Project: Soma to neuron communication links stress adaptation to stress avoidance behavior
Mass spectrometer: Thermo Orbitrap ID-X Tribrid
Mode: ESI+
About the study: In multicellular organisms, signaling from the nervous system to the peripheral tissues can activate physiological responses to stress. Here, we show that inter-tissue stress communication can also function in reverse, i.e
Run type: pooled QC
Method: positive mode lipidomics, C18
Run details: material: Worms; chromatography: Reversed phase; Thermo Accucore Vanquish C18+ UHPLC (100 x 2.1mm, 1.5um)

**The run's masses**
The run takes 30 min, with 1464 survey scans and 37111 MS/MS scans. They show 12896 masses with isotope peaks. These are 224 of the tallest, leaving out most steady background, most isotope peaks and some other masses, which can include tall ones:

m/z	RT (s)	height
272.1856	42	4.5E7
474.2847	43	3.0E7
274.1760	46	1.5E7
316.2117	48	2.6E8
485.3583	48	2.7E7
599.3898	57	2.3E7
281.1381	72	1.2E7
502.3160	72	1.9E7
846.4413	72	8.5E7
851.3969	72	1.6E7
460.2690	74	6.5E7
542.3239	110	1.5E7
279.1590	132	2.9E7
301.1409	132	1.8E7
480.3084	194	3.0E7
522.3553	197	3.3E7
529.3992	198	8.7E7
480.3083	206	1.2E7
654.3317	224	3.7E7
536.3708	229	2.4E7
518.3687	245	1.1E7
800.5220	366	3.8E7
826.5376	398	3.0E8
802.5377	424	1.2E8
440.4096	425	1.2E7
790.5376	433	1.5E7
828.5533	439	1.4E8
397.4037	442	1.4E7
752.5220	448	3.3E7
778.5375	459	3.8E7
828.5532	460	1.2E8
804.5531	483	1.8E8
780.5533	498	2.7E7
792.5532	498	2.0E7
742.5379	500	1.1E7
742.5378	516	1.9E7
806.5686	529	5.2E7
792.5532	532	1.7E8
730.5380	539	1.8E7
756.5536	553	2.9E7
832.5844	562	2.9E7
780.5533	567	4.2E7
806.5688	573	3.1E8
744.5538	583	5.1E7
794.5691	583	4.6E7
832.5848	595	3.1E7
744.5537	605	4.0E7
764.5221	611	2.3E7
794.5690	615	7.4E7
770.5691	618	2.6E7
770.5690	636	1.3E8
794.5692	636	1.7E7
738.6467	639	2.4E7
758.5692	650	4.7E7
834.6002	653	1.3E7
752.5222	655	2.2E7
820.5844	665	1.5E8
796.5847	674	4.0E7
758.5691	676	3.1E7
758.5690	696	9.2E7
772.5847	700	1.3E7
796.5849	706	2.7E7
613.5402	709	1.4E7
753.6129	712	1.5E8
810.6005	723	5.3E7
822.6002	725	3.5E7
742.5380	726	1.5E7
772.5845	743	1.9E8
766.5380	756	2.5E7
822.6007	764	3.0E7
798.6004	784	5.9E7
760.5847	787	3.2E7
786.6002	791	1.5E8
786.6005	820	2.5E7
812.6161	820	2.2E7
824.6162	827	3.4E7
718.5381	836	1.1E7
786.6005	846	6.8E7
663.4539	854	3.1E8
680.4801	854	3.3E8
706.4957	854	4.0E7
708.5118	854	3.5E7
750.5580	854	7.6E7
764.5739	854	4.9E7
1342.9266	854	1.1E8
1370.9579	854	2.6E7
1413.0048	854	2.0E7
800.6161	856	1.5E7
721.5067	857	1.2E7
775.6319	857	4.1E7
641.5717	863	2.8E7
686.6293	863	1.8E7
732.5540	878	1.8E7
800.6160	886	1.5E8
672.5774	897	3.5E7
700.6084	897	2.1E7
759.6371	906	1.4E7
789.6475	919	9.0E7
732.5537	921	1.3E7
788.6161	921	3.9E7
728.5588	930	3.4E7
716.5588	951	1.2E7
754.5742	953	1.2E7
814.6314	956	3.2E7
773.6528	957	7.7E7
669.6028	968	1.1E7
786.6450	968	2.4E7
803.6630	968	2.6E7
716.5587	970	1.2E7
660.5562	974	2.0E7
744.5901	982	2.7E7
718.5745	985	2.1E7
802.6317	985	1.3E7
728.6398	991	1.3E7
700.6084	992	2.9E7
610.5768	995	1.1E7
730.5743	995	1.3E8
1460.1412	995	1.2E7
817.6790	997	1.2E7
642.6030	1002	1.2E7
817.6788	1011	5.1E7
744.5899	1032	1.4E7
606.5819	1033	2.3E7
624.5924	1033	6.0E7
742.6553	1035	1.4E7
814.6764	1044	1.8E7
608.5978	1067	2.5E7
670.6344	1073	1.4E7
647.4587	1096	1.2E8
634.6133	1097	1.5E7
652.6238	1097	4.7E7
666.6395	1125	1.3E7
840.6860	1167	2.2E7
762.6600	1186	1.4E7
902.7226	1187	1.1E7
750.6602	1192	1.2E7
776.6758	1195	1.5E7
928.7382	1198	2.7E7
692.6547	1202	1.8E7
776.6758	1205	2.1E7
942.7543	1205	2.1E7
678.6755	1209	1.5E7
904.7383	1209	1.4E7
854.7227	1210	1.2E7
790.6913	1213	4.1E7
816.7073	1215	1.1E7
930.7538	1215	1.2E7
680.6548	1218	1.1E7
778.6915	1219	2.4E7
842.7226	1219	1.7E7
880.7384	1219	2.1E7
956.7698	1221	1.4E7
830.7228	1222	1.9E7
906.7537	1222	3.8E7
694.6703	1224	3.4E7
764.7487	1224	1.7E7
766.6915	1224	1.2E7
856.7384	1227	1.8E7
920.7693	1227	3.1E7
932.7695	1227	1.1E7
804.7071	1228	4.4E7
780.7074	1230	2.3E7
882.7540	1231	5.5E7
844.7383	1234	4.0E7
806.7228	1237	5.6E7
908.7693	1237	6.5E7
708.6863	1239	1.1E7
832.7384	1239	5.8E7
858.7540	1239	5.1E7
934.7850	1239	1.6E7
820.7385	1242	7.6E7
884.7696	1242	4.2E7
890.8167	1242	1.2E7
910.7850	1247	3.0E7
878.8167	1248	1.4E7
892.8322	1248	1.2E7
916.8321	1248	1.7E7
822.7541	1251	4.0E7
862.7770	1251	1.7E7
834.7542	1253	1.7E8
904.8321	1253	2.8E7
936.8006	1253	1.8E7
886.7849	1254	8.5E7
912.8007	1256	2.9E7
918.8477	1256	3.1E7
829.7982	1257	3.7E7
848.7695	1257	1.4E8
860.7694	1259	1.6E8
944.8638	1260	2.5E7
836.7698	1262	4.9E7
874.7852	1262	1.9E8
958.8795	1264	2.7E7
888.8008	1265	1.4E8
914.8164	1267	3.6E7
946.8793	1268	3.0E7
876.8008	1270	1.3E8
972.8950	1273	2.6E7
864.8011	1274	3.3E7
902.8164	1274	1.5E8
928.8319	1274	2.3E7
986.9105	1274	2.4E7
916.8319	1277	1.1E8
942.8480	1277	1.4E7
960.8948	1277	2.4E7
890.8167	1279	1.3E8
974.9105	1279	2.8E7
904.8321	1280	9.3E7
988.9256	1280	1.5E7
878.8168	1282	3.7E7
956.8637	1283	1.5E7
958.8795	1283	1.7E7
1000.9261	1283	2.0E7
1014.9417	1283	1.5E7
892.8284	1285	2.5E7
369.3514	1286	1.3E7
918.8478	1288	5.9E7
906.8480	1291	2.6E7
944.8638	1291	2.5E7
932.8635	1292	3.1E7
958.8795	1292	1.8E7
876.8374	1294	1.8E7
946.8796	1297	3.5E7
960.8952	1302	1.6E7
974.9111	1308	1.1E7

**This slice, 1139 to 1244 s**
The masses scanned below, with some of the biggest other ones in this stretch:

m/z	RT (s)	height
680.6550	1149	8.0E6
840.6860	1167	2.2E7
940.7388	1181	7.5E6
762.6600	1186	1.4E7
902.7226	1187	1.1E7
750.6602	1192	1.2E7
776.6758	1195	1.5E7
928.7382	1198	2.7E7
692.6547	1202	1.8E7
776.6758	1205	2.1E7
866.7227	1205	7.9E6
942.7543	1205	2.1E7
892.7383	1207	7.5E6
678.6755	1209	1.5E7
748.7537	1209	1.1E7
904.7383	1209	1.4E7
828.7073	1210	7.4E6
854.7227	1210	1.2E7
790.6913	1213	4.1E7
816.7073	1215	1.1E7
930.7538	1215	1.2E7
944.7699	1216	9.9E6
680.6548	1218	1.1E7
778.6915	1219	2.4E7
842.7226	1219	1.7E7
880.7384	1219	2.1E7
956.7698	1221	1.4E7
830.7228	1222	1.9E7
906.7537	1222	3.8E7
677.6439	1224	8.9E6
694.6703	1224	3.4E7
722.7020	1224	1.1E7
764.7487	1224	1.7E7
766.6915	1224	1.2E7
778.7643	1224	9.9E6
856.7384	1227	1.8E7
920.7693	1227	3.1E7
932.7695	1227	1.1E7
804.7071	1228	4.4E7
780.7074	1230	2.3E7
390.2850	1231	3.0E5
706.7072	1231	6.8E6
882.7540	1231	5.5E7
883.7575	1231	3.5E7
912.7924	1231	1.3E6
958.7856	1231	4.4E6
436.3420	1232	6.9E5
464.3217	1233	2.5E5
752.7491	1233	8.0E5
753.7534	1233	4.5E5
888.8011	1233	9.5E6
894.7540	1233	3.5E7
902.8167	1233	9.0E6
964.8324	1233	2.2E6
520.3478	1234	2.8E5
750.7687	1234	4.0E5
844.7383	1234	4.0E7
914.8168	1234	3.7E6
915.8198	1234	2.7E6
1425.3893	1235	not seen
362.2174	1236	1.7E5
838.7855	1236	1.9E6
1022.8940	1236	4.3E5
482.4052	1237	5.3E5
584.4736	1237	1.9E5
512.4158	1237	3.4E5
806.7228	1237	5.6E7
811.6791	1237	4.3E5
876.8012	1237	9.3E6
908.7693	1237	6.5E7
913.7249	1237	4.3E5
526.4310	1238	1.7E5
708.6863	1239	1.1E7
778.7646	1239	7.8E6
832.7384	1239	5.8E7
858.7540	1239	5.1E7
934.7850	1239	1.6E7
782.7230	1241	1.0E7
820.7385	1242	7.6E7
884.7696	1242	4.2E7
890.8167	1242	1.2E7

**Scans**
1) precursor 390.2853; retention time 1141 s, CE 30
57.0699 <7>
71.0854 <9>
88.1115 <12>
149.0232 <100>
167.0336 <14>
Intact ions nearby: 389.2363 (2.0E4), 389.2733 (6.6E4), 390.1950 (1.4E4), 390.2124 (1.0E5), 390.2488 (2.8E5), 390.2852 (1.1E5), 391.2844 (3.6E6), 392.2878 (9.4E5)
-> Ion formula probably C20H40NO6+. Another ion of the same compound would help confirm this. The spectrum may be mixed.

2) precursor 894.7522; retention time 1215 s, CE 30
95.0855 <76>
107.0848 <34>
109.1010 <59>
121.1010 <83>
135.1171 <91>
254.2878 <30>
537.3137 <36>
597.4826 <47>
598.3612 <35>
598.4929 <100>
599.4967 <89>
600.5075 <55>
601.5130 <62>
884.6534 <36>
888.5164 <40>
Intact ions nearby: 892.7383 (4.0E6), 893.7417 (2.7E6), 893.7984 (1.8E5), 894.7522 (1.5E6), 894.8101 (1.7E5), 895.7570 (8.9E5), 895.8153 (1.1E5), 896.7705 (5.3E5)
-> Peaks explained: 135.1171 C10H15+, 121.1010 C9H13+. Ion C57H100NO6+, likely [M+NH4]+ of C57H96O6; structure open. Class: Glycerolipids.

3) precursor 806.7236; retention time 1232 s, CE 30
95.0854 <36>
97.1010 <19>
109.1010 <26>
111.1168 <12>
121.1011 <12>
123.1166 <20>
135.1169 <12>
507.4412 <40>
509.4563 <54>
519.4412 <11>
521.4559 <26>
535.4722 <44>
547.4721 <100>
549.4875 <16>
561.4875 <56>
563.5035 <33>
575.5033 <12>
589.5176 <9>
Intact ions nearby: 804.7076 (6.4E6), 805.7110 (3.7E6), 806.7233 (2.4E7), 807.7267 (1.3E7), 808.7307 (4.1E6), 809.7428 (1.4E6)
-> Level 3: TG 47:2 | C50H92O6 | [M+NH4]+. Sum composition; the individual chains are not resolved.

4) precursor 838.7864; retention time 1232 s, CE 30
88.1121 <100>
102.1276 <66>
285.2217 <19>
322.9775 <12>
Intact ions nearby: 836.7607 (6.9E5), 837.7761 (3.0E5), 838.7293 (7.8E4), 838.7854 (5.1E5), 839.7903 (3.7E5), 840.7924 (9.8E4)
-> Ion formula C52H104NO6+; adduct and structure open.

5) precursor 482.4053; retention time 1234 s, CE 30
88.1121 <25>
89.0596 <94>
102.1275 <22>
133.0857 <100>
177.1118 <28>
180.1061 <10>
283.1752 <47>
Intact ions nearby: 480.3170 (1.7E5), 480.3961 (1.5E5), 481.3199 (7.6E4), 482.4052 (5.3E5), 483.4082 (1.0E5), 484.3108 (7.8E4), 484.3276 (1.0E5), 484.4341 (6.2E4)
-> Ion formula C25H56NO7+; adduct and structure open. Class: Organooxygen compounds.

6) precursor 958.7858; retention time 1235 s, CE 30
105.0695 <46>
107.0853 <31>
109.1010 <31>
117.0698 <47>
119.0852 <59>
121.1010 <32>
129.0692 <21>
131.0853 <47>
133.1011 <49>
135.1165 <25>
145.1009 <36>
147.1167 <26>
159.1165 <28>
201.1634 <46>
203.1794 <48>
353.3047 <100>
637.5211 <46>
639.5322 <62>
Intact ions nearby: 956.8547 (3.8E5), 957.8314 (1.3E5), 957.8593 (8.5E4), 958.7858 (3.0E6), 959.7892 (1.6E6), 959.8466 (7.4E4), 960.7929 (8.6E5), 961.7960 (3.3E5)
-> Ion formula C62H104NO6+; adduct and structure open. Class: Glycerolipids.

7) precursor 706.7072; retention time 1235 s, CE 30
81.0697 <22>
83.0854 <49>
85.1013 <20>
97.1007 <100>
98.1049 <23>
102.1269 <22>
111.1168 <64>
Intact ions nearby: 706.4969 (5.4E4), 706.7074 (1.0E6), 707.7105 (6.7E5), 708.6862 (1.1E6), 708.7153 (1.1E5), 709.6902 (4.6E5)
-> Assigned ions: 111.1168 C8H15+, 97.1007 C7H13+, 83.0854 C6H11+. Ion formula C46H92NO3+; adduct and structure open.

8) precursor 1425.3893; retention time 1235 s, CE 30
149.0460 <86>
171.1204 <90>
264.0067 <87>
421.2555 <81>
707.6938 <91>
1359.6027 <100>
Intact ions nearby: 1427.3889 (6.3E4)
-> Likely siloxane background ion. This scan alone may not settle the call.

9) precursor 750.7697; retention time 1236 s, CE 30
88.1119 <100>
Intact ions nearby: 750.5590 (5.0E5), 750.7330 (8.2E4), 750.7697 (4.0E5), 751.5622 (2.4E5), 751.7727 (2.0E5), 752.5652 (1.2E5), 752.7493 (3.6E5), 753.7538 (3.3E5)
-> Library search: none. Candidate ion formulas, none certain: C49H100NO3+, score 0.72. By mass alone: 88.1119 C5H14N+. The spectrum may be mixed.

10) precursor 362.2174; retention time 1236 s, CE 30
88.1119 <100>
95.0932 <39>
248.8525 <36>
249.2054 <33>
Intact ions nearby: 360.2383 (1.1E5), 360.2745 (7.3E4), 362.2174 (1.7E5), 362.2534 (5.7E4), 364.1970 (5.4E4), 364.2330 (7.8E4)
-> Ion formula probably C17H32NO7+. This scan alone may not settle the call.

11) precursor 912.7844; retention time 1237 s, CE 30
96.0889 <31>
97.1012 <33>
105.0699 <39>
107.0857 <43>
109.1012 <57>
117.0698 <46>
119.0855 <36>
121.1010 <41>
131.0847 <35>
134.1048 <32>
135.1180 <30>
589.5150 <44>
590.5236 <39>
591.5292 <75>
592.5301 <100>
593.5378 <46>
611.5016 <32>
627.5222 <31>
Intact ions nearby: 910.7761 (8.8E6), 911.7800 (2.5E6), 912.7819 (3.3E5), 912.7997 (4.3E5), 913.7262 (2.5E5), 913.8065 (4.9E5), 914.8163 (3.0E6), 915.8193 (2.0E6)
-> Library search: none. No formula scored well. By mass alone: 121.1010 C9H13+, 117.0698 C9H9+, 109.1012 C8H13+, 107.0857 C8H11+, 105.0699 C8H9+. The spectrum may be mixed.

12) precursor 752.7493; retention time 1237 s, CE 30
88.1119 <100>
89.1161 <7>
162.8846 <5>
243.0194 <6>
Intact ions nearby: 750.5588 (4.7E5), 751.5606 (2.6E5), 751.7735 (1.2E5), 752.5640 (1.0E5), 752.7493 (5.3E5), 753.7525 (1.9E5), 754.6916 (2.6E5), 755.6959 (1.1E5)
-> Ion formula probably C48H98NO4+. This scan alone may not settle the call.

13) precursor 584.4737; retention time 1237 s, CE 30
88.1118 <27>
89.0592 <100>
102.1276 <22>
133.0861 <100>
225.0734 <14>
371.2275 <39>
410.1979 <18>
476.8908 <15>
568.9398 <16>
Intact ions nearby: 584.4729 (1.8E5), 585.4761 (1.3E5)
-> Ion formula C30H66NO9+; adduct and structure open. Class: Organooxygen compounds.

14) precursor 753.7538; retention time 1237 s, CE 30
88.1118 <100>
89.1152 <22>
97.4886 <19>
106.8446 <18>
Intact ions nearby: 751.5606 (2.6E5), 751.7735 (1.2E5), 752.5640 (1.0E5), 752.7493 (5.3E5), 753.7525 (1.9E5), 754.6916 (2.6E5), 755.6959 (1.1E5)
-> Ion formula probably C48H98NO4+. The selected precursor is its M+1 isotope peak.

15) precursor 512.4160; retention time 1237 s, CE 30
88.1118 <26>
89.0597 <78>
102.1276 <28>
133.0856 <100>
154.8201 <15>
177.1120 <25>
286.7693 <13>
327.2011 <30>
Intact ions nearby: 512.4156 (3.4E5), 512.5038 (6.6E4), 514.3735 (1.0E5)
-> Ion formula C26H58NO8+; adduct and structure open.

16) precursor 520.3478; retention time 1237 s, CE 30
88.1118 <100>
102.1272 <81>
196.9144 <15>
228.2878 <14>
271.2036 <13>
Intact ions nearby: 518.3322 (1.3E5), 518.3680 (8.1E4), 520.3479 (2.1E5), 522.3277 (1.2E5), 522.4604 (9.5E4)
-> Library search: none. No formula scored well. By mass alone: 102.1272 C6H16N+, 88.1118 C5H14N+.

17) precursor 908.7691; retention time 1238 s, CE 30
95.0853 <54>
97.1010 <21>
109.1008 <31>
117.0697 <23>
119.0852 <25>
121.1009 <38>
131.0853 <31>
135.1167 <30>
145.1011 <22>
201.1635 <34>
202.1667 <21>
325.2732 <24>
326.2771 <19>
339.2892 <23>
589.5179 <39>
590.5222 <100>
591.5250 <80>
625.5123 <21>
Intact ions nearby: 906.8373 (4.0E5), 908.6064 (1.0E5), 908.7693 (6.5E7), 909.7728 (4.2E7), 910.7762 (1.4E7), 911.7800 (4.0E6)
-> Ion formula C58H102NO6+; adduct and structure open.

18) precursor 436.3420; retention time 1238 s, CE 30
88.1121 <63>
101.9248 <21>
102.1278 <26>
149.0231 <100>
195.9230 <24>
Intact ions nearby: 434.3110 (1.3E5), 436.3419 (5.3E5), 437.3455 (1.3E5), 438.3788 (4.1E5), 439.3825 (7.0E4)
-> Ion formula C26H46NO4+; adduct and structure open. Class: Benzene and substituted derivatives.

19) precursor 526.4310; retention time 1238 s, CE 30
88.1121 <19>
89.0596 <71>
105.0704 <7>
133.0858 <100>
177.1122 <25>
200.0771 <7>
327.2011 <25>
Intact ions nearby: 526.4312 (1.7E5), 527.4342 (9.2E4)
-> Ion C27H60NO8+, likely [M+NH4]+ of C27H56O8; structure open. Class: Organooxygen compounds.
Ranked candidates for C27H56O8 [M+NH4]+: CCCCCCCCCCCCCOCCOCCOCCOCCOCCOCCOCCO 19%; CCCCCCCCCCCC(C)OCCOCCOCCOCCOCCOCCOCCO (in silico) 10%; none of these 71%

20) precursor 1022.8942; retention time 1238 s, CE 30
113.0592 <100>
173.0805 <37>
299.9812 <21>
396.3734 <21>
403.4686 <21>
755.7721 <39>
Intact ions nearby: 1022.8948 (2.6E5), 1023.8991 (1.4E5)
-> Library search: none. No formula scored well. By mass alone: 173.0805 C8H13O4+, 113.0592 C6H9O2+.

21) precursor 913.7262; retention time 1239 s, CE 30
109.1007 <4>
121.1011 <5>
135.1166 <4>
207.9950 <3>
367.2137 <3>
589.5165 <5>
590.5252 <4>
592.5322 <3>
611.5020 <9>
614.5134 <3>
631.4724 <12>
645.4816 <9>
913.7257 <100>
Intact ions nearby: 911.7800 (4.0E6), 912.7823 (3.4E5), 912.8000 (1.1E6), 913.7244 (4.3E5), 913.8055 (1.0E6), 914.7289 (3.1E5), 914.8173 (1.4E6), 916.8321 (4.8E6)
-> Ion formula probably C58H98NaO6+. The spectrum may be mixed.

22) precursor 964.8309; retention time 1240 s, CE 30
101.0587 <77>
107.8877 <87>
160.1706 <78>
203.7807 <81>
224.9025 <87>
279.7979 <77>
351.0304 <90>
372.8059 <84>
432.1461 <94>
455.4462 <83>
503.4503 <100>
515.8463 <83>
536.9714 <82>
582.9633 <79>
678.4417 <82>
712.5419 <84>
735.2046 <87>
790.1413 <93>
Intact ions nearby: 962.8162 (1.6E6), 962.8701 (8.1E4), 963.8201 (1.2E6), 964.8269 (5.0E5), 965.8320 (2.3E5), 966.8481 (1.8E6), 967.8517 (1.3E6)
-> Ion formula probably C62H110NO6+. This scan alone may not settle the call. Much of the strong signal is not assigned to this ion.

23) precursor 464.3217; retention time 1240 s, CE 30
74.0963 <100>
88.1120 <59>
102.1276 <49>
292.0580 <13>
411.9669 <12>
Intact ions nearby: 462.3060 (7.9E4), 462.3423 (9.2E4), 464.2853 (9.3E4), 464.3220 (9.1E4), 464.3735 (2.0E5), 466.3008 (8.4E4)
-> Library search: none. Candidate ion formulas, none certain: C23H46NO8+, score 0.64. By mass alone: 102.1276 C6H16N+, 88.1120 C5H14N+, 74.0963 C4H12N+. The spectrum may be mixed.

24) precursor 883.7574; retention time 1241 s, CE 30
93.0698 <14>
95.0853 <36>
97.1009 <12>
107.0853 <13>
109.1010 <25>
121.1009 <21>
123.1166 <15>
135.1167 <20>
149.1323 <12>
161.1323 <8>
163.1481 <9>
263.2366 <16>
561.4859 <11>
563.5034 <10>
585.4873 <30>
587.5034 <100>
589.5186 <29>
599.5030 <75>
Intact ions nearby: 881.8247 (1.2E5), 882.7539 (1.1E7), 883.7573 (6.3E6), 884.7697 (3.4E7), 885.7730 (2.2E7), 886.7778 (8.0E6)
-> Ion formula probably C56H100NO6+.

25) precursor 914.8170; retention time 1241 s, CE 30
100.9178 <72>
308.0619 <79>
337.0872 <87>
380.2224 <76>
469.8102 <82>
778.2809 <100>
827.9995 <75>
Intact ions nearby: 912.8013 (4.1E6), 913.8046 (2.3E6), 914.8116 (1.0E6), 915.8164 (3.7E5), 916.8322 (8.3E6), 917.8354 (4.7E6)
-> Ion formula probably C58H108NO6+.

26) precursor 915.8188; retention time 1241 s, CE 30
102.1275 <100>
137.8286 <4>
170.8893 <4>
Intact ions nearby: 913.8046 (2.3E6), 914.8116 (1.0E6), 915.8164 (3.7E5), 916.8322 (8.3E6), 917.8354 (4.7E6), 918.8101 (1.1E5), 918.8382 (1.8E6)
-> Ion formula probably C58H108NO6+. The selected precursor is its M+1 isotope peak.

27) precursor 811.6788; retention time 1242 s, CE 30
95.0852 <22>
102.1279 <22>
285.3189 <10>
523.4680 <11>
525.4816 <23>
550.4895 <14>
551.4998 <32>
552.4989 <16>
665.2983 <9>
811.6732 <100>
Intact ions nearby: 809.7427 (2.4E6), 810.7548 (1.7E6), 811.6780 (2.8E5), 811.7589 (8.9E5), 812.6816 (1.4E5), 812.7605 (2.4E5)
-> Appears at about the same time as scan 3, and the two masses fit one molecule, C50H92O6, as [M+NH4]+ there and [M+Na]+ here. The ion is then C50H92NaO6+.

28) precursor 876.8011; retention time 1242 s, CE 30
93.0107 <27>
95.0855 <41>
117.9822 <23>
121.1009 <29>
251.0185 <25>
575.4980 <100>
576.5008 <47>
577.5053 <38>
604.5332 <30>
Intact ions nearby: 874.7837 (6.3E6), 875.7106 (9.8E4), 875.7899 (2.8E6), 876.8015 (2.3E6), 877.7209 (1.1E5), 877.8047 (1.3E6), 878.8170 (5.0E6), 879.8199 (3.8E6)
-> Ion formula probably C55H106NO6+. This scan alone may not settle the call.

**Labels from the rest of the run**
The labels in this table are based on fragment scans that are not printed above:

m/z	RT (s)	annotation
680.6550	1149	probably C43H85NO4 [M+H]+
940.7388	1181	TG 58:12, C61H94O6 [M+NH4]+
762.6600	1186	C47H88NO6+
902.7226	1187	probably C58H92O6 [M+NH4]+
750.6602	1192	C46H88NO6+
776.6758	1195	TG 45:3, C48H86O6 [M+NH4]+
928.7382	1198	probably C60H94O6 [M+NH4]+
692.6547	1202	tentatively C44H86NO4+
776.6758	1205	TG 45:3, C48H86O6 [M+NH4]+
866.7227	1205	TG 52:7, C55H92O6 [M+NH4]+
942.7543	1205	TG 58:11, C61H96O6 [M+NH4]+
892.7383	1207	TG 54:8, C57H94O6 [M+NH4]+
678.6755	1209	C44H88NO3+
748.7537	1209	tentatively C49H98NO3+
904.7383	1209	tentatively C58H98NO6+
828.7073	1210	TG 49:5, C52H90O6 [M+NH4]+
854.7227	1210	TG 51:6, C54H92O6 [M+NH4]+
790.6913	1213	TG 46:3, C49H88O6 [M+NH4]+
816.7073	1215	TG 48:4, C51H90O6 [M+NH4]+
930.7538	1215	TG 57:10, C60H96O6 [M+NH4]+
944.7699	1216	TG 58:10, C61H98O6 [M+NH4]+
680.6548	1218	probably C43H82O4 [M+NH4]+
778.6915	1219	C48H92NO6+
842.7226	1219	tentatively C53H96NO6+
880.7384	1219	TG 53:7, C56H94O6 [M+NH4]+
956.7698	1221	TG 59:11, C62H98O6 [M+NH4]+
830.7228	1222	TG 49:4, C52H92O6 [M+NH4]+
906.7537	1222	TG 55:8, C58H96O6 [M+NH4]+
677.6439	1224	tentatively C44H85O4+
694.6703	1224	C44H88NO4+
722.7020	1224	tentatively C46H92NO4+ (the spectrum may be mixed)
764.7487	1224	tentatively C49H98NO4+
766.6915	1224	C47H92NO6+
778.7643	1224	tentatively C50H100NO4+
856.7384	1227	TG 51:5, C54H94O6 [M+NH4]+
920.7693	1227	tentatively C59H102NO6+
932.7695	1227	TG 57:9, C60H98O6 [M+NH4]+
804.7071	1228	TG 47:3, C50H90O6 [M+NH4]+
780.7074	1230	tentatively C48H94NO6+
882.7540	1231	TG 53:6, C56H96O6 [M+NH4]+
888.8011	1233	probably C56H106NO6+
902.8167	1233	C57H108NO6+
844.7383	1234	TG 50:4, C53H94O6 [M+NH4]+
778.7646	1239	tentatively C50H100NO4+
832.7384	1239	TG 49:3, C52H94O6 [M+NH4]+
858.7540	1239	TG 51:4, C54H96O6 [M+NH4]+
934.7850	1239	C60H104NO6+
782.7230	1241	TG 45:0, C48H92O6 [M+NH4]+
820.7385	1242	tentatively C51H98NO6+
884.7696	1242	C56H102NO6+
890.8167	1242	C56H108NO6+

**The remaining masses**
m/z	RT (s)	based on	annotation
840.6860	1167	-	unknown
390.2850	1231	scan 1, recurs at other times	tentatively C20H40NO6+ (the spectrum may be mixed) (perhaps background, or a peak's tail)
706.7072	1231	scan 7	C46H92NO3+
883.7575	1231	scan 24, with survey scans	probably an isotope peak of 882.7540
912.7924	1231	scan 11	unknown
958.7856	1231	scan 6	C62H104NO6+
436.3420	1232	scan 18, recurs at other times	C26H46NO4+ (perhaps background, or a peak's tail)
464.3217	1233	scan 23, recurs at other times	unknown (perhaps background, or a peak's tail)
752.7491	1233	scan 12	tentatively C48H98NO4+
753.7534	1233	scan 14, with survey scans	probably an isotope peak of 752.7491
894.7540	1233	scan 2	probably C57H96O6 [M+NH4]+
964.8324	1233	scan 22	tentatively C62H110NO6+ (the spectrum may be mixed)
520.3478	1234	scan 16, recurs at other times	unknown (perhaps background, or a peak's tail)
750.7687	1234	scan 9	unknown
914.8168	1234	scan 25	tentatively C58H108NO6+
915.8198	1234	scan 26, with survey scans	probably an isotope peak of 914.8168
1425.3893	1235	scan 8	probably a siloxane background ion (not in the survey scan, so doubtful)
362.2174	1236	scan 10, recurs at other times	tentatively C17H32NO7+ (perhaps background, or a peak's tail)
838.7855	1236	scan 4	C52H104NO6+
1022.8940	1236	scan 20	unknown
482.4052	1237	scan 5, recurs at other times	C25H56NO7+ (perhaps background, or a peak's tail)
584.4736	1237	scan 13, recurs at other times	C30H66NO9+ (perhaps background, or a peak's tail)
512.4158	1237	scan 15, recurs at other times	C26H58NO8+ (perhaps background, or a peak's tail)
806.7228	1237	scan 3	TG 47:2, C50H92O6 [M+NH4]+
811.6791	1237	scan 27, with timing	probably [M+Na]+ of the molecule that gives 806.7228 (TG 47:2)
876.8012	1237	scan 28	tentatively C55H106NO6+
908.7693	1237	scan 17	C58H102NO6+
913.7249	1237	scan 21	tentatively C58H98NaO6+ (the spectrum may be mixed)
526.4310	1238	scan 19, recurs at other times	probably C27H56O8 [M+NH4]+ (perhaps background, or a peak's tail)
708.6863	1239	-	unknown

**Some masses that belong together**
- At 1237 s, 2 masses probably come from one molecule, TG 47:2 (C50H92O6): 806.7228 [M+NH4]+ and 811.6791 [M+Na]+.